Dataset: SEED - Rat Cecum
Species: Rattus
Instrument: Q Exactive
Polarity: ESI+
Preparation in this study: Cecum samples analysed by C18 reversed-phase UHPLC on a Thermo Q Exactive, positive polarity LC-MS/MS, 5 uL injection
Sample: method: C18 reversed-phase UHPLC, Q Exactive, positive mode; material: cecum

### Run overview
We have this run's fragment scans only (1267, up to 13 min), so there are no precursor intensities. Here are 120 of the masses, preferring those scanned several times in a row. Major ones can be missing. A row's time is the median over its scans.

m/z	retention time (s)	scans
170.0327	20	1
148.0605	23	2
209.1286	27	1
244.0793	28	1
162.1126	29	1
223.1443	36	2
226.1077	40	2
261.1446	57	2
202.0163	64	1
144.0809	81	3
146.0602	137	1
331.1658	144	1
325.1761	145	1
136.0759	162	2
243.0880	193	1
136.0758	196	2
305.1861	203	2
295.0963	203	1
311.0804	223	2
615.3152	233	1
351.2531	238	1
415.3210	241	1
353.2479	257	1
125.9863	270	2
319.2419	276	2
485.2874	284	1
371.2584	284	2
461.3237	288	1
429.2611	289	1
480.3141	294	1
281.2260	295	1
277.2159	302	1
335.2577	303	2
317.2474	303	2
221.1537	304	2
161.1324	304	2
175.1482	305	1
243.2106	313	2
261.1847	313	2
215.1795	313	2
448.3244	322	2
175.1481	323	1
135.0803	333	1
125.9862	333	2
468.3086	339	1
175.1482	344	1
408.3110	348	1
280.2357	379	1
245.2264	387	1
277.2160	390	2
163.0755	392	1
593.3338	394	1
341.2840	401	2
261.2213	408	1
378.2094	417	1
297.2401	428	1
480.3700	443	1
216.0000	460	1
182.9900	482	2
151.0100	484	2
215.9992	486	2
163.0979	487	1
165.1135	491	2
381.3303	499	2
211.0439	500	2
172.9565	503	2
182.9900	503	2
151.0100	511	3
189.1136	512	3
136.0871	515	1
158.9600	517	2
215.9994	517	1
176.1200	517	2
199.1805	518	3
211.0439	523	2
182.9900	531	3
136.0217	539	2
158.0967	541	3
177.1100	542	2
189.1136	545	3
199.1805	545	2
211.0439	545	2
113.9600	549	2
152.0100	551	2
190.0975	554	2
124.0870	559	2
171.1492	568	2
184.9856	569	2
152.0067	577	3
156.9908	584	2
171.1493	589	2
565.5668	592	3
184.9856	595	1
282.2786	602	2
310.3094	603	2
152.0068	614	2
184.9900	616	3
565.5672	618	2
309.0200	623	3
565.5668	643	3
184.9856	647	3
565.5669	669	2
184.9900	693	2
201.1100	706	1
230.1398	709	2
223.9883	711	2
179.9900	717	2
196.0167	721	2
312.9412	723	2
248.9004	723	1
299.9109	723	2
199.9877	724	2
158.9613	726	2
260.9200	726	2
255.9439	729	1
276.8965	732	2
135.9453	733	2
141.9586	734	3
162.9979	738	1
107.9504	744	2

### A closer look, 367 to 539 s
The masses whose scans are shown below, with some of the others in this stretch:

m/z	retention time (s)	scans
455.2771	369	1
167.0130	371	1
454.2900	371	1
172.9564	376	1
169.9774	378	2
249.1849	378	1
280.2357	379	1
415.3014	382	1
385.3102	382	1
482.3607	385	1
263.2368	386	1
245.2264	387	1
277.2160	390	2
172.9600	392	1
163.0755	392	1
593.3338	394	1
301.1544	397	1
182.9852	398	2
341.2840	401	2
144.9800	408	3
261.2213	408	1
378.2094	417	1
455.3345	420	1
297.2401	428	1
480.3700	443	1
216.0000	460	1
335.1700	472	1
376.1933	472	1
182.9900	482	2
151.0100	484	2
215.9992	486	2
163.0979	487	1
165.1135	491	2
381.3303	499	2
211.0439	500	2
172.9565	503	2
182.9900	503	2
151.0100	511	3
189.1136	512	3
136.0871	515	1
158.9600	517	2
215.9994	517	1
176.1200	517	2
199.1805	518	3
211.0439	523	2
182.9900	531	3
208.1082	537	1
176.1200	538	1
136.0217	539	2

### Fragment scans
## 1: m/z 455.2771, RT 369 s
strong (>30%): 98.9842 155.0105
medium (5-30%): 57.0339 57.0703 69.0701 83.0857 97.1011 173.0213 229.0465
A weak lead: LPG O-15:1, C21H43O8P, [M+H]+.
Fragment ions: 229.0465: C6H14O7P+; 173.0213: C3H10O6P+; 155.0105: C3H8O5P+; 98.9842: H4O4P+; 97.1011: C7H13+; 83.0857: C6H11+; 69.0701: C5H9+; 57.0703: C4H9+; 57.0339: C3H5O+

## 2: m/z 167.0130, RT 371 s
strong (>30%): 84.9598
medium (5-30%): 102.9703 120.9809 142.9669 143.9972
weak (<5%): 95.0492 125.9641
Likely inorganic or metal-containing ion.

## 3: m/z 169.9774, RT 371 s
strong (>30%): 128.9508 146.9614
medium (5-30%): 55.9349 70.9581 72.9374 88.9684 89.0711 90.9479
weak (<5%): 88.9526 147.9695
Likely inorganic or metal-containing ion.

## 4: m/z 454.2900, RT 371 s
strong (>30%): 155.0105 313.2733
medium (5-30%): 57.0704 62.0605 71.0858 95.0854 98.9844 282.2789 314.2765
Low-mass fragments fit 95.0854 C7H11+, 71.0858 C5H11+, 62.0605 C2H8NO+, 57.0704 C4H9+. Formula: undetermined. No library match.

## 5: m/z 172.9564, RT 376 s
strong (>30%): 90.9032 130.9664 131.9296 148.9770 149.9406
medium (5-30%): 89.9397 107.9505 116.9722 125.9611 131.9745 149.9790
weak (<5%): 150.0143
Likely inorganic or metal-containing ion.

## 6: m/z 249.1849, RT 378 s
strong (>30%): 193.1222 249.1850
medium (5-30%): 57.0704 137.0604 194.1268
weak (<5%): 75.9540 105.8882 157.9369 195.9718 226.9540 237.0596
Ion C16H25O2+, likely [M+H]+ of C16H24O2; structure open. A better scan would help confirm this.
Ranked candidates for C16H24O2 [M+H]+: 3',5'-Bis(tert-butyl)-4'-hydroxyacetophenone, CC(=O)c1cc(C(C)(C)C)c(O)c(C(C)(C)C)c1: 0.24; not listed: 0.76
Fragment ions: 249.1850: precursor; 193.1222: C12H17O2+ (C4H8 lost); 137.0604: C8H9O2+ (C8H16 lost); 57.0704: C4H9+ (C12H16O2 lost)

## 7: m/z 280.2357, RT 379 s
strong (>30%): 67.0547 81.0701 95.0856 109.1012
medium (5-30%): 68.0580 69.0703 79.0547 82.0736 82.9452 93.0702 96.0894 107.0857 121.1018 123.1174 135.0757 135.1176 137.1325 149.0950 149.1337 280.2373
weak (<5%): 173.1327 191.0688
Best ion formula, uncertain: C18H31O2+. The selected precursor is its M+1 isotope peak.

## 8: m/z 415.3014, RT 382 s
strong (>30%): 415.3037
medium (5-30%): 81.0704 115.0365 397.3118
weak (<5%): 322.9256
Best ion formula, uncertain: C21H44NaO6+. A better scan would help confirm this.
Fragment ions: 415.3037: precursor; 115.0365: C3H8NaO3+; 81.0704: C6H9+

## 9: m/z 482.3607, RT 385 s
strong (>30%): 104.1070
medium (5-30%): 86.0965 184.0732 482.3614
Likely the lipid LPC O-16:0 (C24H52NO6P, [M+H]+).
Fragment ions: 482.3614: precursor; 184.0732: C5H15NO4P+; 104.1070: C5H14NO+; 86.0965: C5H12N+

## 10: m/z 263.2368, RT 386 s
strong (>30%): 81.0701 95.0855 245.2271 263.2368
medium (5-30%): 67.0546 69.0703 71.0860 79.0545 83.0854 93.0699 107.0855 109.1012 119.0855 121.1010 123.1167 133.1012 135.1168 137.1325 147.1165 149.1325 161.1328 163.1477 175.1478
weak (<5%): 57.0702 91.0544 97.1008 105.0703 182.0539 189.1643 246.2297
Ion formula C18H31O+; adduct and structure open. Likely class: Fatty Acyls.
Fragment ions: 263.2368: precursor; 245.2271: C18H29+ (H2O lost); 189.1643: C14H21+ (C4H10O lost); 175.1478: C13H19+ (C5H12O lost); 163.1477: C12H19+ (C6H12O lost); 161.1328: C12H17+ (C6H14O lost); 149.1325: C11H17+ (C7H14O lost); 147.1165: C11H15+ (C7H16O lost); 137.1325: C10H17+ (C8H14O lost); 135.1168: C10H15+ (C8H16O lost); 133.1012: C10H13+ (C8H18O lost); 123.1167: C9H15+ (C9H16O lost); 121.1010: C9H13+ (C9H18O lost); 119.0855: C9H11+ (C9H20O lost); 109.1012: C8H13+ (C10H18O lost); 107.0855: C8H11+ (C10H20O lost); 105.0703: C8H9+ (C10H22O lost); 97.1008: C7H13+ (C11H18O lost); 95.0855: C7H11+ (C11H20O lost); 93.0699: C7H9+ (C11H22O lost); 91.0544: C7H7+ (C11H24O lost); 83.0854: C6H11+ (C12H20O lost); 81.0701: C6H9+ (C12H22O lost); 79.0545: C6H7+ (C12H24O lost); 71.0860: C5H11+ (C13H20O lost); 69.0703: C5H9+ (C13H22O lost); 67.0546: C5H7+ (C13H24O lost); 57.0702: C4H9+

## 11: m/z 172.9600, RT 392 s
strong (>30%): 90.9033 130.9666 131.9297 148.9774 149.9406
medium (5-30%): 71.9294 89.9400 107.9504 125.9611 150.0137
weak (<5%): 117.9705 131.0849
Likely inorganic or metal-containing ion.

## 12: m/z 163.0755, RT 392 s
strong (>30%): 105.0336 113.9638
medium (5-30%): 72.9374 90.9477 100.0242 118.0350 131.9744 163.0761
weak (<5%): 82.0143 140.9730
Ion formula C10H11O2+; adduct and structure open.

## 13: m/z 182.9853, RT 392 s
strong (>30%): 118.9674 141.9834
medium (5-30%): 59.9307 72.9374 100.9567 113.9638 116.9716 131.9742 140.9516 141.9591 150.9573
Likely inorganic or metal-containing ion.

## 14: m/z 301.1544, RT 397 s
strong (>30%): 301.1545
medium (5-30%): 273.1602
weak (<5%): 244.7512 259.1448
Ion C17H21N2O3+, likely [M+H]+ of C17H20N2O3; structure open.
Fragment ions: 301.1545: precursor; 273.1602: C16H21N2O2+ (CO lost); 259.1448: C15H19N2O2+ (C2H2O lost)

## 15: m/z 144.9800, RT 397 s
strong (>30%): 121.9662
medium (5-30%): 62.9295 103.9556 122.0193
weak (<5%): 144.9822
Likely inorganic or metal-containing ion.

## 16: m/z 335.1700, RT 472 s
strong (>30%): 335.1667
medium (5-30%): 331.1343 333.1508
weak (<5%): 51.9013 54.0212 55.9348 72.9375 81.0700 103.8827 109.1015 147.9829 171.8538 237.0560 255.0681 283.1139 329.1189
Low-mass fragments fit 109.1015 C8H13+, 81.0700 C6H9+. Formula: undetermined. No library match.

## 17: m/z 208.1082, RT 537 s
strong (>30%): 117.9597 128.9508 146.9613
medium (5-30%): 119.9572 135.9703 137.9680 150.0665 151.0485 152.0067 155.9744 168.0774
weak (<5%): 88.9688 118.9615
Best ion formula, uncertain: C10H14N3O2+. Another ion of the same compound would help confirm this. Some main peaks are unassigned, so the spectrum may be mixed.

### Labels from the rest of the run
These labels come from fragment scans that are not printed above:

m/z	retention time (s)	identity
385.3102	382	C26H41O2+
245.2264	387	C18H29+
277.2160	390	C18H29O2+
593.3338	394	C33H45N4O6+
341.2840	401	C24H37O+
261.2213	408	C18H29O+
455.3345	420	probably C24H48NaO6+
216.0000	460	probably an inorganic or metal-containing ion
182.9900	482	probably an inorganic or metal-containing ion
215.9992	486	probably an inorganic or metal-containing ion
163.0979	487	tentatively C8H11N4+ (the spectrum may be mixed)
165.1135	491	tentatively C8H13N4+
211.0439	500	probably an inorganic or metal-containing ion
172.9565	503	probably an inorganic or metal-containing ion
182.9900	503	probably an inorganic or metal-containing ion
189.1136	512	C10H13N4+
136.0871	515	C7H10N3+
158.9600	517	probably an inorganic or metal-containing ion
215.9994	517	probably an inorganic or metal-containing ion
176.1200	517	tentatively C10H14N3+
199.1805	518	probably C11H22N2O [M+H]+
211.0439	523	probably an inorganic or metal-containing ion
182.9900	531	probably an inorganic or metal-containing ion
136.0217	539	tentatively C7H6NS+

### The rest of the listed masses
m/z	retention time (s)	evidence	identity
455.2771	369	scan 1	tentatively LPG O-15:1, C21H43O8P [M+H]+
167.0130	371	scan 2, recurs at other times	probably an inorganic or metal-containing ion (perhaps background, or a peak's tail)
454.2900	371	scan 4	no label
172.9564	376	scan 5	probably an inorganic or metal-containing ion
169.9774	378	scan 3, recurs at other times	probably an inorganic or metal-containing ion (perhaps background, or a peak's tail)
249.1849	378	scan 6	probably C16H24O2 [M+H]+
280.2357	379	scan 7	perhaps an isotope peak of C18H31O2+
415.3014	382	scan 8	tentatively C21H44NaO6+
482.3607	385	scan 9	likely LPC O-16:0, C24H52NO6P [M+H]+
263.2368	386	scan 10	C18H31O+
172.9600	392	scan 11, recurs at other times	probably an inorganic or metal-containing ion (perhaps background, or a peak's tail)
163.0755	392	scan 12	probably C10H11O2+
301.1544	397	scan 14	probably C17H20N2O3 [M+H]+
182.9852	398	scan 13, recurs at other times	probably an inorganic or metal-containing ion (perhaps background, or a peak's tail)
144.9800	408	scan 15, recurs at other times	probably an inorganic or metal-containing ion (perhaps background, or a peak's tail)
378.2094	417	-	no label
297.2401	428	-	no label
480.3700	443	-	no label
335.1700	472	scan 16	no label
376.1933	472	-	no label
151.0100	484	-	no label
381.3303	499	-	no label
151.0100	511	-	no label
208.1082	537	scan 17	tentatively C10H14N3O2+ (the spectrum may be mixed)
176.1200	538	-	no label